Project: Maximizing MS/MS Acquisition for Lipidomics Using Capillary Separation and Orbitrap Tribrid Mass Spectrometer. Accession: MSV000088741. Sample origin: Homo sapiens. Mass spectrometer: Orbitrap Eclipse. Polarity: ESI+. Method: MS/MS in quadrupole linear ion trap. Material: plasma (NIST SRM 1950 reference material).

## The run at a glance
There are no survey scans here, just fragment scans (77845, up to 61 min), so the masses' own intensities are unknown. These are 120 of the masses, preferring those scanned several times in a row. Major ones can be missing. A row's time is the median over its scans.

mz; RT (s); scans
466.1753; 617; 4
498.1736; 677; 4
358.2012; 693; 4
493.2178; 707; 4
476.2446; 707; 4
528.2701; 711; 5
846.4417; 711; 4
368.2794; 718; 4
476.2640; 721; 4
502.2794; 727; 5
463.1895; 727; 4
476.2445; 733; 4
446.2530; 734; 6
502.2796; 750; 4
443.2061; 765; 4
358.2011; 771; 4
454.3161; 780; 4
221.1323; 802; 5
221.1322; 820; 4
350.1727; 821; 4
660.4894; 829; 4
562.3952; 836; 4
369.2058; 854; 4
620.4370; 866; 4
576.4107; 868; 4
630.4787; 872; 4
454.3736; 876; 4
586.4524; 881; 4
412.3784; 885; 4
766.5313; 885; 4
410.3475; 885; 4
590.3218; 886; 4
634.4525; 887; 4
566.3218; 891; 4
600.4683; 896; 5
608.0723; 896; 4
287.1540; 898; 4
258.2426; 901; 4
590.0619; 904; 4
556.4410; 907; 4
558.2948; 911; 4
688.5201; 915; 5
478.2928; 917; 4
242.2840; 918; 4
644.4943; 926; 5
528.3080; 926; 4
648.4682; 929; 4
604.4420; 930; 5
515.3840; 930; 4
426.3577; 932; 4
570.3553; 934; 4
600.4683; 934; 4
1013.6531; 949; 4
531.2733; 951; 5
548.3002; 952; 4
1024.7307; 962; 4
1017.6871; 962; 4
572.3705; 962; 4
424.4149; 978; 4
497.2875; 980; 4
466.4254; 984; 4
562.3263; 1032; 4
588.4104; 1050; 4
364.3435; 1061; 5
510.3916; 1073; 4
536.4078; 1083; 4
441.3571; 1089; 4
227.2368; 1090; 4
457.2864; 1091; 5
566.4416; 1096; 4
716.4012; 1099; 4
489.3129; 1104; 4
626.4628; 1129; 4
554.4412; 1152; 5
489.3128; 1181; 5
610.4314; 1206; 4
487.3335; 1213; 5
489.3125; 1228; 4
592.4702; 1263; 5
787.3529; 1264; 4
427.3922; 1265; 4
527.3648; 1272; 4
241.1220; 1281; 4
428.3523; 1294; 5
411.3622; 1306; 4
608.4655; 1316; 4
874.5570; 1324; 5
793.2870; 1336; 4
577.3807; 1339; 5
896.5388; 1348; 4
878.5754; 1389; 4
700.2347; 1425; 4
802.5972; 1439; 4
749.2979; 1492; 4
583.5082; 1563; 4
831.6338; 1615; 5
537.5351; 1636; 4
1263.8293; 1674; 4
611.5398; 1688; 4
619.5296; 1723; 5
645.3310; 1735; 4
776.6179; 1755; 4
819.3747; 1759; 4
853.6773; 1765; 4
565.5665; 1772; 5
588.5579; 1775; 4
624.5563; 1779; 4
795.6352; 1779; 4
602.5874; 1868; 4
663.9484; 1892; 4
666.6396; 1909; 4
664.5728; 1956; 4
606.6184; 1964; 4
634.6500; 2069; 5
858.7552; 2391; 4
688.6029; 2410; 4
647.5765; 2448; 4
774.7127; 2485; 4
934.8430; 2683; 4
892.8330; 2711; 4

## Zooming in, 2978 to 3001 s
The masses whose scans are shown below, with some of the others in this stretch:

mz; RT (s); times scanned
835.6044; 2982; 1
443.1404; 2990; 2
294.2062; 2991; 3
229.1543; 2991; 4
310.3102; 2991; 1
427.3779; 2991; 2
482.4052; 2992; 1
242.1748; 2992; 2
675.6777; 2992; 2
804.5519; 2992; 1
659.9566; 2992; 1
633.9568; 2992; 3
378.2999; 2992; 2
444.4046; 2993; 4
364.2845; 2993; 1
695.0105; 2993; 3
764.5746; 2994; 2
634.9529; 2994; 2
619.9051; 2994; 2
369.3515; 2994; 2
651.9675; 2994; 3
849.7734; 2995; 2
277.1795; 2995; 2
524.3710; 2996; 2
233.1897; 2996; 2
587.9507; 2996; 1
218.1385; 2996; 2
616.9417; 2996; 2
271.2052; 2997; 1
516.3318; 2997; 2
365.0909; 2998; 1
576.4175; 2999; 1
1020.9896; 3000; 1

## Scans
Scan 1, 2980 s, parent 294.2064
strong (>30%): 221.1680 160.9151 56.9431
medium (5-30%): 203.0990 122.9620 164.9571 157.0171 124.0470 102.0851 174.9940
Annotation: Tentative composition C17H28NO3+. Some main peaks are unassigned, so the spectrum may be mixed.

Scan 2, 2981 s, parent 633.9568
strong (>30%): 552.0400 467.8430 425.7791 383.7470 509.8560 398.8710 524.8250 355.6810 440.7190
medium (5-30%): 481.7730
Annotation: Reads as inorganic or metal-containing ion.

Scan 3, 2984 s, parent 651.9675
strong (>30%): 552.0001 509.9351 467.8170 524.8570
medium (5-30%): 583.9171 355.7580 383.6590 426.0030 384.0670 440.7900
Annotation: Reads as inorganic or metal-containing ion.

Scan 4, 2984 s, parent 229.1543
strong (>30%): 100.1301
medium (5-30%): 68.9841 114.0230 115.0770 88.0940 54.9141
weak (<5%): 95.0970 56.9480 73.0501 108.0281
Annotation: Tentative composition C11H21N2O3+. A better scan would help confirm this. Some main peaks are unassigned, so the spectrum may be mixed.

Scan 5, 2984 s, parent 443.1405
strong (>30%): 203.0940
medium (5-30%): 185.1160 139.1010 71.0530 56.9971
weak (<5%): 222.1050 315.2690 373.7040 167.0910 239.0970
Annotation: Ranked ion formulas (unconfirmed): C17H23N4O10+, score 0.19.

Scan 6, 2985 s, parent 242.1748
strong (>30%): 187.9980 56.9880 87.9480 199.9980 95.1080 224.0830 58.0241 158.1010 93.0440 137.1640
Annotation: Unknown.

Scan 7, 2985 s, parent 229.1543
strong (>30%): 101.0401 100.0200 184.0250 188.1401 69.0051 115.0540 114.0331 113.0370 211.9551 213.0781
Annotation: Tentative composition C11H21N2O3+. A better scan would help confirm this. Some main peaks are unassigned, so the spectrum may be mixed.

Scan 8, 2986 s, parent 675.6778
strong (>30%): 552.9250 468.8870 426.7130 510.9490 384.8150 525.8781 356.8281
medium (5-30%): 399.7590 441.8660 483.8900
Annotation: Reads as inorganic or metal-containing ion.

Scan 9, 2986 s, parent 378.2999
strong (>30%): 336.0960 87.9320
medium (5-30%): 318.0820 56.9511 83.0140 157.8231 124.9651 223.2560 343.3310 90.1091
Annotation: Tentative composition C23H40NO3+. A better scan would help confirm this. Some main peaks are unassigned, so the spectrum may be mixed.

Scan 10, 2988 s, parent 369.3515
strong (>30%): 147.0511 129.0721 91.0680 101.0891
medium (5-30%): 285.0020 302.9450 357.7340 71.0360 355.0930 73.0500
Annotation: Tentative composition C27H45+. May be an in-source fragment. Some main peaks are unassigned, so the spectrum may be mixed.

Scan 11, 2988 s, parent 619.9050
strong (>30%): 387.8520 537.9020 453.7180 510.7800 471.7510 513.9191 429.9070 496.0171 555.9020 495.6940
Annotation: Reads as inorganic or metal-containing ion.

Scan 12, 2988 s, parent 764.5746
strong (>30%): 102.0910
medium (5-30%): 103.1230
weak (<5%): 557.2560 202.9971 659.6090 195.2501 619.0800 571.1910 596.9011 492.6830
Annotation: Unassigned.

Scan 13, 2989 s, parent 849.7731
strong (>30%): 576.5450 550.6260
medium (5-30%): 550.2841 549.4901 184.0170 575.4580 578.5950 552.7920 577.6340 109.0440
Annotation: Tentative composition C53H102NO6+. The selected precursor is its M+1 isotope peak.

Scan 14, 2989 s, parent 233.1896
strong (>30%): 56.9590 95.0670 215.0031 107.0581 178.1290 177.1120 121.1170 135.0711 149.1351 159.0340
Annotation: No annotation.

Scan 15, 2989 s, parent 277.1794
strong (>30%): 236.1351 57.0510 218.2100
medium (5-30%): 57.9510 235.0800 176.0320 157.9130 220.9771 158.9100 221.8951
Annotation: Not annotated.

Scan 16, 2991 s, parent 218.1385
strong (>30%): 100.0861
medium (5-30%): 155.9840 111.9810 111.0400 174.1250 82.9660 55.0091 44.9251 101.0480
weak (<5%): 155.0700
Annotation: Tentative composition C10H20NO4+. Some main peaks are unassigned, so the spectrum may be mixed.

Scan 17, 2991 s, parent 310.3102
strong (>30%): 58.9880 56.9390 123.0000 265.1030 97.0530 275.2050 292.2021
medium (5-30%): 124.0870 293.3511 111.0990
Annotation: Tentative composition C20H40NO+. Some main peaks are unassigned, so the spectrum may be mixed.

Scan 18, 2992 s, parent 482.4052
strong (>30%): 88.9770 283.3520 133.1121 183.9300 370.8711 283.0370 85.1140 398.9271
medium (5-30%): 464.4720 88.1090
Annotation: No annotation.

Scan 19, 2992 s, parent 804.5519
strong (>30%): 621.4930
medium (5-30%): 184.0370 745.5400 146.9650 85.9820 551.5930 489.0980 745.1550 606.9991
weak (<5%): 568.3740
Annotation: Tentative composition C44H80NNaO8P+.

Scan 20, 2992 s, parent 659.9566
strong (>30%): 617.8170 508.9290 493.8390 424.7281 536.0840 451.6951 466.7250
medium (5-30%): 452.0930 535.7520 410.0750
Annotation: Reads as inorganic or metal-containing ion.

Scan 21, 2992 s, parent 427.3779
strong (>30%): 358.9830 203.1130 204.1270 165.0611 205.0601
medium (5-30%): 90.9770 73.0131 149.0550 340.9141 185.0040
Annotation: Ion formula C26H51O4+; adduct and structure open. A better scan would help confirm this. Some main peaks are unassigned, so the spectrum may be mixed.

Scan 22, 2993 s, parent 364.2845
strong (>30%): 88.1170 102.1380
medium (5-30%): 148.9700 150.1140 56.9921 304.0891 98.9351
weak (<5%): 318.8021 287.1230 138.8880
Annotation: Tentative composition C22H38NO3+. Some main peaks are unassigned, so the spectrum may be mixed.

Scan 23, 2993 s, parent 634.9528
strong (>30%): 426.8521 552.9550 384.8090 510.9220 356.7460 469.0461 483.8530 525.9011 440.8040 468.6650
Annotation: Reads as inorganic or metal-containing ion.

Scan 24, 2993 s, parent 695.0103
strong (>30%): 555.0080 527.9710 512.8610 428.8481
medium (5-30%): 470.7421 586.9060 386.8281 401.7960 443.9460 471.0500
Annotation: Reads as inorganic or metal-containing ion.

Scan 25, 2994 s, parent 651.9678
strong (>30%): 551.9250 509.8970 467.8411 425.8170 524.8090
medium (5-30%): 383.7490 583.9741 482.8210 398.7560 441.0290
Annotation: Reads as inorganic or metal-containing ion.

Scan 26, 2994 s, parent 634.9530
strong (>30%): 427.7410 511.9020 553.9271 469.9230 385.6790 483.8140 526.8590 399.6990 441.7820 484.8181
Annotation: Reads as inorganic or metal-containing ion.

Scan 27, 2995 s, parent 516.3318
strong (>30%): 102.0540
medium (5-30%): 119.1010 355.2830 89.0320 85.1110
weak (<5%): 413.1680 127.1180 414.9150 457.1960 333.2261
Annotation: Tentative composition C30H46NO6+.
Peaks:
- 102.0540 = C4H8NO2+
- 355.2830 = C21H39O4+

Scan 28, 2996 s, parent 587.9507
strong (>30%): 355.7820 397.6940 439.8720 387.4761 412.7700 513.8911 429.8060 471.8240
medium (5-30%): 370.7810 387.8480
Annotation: Reads as inorganic or metal-containing ion.

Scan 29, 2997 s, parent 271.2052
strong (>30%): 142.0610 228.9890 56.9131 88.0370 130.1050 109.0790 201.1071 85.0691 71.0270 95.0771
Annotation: No annotation.

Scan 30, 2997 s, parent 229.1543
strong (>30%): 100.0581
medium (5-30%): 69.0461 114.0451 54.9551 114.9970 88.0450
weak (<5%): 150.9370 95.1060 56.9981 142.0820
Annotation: Tentative composition C11H21N2O3+. A better scan would help confirm this. Some main peaks are unassigned, so the spectrum may be mixed.

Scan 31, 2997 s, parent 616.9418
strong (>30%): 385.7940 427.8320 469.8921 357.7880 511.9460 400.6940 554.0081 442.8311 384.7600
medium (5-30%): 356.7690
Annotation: Reads as inorganic or metal-containing ion.

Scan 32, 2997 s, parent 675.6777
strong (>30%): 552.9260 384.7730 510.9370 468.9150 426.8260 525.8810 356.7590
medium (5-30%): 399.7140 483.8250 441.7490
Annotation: Reads as inorganic or metal-containing ion.

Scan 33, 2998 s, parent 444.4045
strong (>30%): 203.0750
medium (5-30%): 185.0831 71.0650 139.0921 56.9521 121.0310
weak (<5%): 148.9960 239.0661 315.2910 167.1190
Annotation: Tentative composition C26H54NO4+. A better scan would help confirm this. Some main peaks are unassigned, so the spectrum may be mixed.

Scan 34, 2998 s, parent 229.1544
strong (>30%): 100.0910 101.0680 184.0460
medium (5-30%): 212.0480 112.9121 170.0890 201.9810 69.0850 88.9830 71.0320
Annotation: Tentative composition C11H21N2O3+. A better scan would help confirm this. Some main peaks are unassigned, so the spectrum may be mixed.

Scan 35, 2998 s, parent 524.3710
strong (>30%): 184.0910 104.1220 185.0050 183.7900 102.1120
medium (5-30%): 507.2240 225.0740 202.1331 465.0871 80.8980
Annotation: Tentative composition C26H55NO7P+. A better scan would help confirm this. Some main peaks are unassigned, so the spectrum may be mixed.

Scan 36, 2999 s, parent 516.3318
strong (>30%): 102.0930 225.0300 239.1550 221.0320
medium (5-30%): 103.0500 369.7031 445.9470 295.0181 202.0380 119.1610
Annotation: Tentative composition C30H46NO6+. A better scan would help confirm this. Some main peaks are unassigned, so the spectrum may be mixed.

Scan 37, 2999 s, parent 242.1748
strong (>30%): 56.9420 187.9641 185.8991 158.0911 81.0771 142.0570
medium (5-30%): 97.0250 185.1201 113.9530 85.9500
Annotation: Not annotated.

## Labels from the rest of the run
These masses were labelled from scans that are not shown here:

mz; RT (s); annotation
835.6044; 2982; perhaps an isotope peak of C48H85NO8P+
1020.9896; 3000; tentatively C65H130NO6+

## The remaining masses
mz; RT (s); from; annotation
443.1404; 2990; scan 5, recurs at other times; unknown (perhaps background, or a peak's tail)
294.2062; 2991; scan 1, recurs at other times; tentatively C17H28NO3+ (the spectrum may be mixed) (perhaps background, or a peak's tail)
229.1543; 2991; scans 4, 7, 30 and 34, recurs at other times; tentatively C11H21N2O3+ (the spectrum may be mixed) (perhaps background, or a peak's tail)
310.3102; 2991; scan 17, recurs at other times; tentatively C20H40NO+ (the spectrum may be mixed) (perhaps background, or a peak's tail)
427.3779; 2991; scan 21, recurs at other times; probably C26H51O4+ (the spectrum may be mixed) (perhaps background, or a peak's tail)
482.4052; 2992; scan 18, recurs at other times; unknown (perhaps background, or a peak's tail)
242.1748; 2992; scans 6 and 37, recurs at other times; unknown (perhaps background, or a peak's tail)
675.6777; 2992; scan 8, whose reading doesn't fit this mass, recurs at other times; unknown (perhaps background, or a peak's tail)
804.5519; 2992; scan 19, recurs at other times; tentatively C44H80NNaO8P+ (perhaps background, or a peak's tail)
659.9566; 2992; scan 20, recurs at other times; probably an inorganic or metal-containing ion (perhaps background, or a peak's tail)
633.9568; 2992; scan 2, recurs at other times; probably an inorganic or metal-containing ion (perhaps background, or a peak's tail)
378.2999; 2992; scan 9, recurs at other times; tentatively C23H40NO3+ (the spectrum may be mixed) (perhaps background, or a peak's tail)
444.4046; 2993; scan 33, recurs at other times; tentatively C26H54NO4+ (the spectrum may be mixed) (perhaps background, or a peak's tail)
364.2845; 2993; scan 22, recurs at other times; tentatively C22H38NO3+ (the spectrum may be mixed) (perhaps background, or a peak's tail)
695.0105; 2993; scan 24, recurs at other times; probably an inorganic or metal-containing ion (perhaps background, or a peak's tail)
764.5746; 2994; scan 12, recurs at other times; unknown (perhaps background, or a peak's tail)
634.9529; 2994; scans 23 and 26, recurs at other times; probably an inorganic or metal-containing ion (perhaps background, or a peak's tail)
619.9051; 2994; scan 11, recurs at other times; probably an inorganic or metal-containing ion (perhaps background, or a peak's tail)
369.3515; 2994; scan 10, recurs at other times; tentatively C27H45+ (the spectrum may be mixed) (perhaps background, or a peak's tail)
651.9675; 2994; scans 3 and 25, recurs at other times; probably an inorganic or metal-containing ion (perhaps background, or a peak's tail)
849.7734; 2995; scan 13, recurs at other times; perhaps an isotope peak of C53H102NO6+ (perhaps background, or a peak's tail)
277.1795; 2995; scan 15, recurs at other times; unknown (perhaps background, or a peak's tail)
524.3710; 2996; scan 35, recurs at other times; tentatively C26H55NO7P+ (the spectrum may be mixed) (perhaps background, or a peak's tail)
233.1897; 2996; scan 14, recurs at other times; unknown (perhaps background, or a peak's tail)
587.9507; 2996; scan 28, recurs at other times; probably an inorganic or metal-containing ion (perhaps background, or a peak's tail)
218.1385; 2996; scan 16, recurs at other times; tentatively C10H20NO4+ (the spectrum may be mixed) (perhaps background, or a peak's tail)
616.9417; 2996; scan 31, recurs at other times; probably an inorganic or metal-containing ion (perhaps background, or a peak's tail)
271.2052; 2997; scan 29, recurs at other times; unknown (perhaps background, or a peak's tail)
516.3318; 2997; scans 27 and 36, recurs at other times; tentatively C30H46NO6+ (perhaps background, or a peak's tail)
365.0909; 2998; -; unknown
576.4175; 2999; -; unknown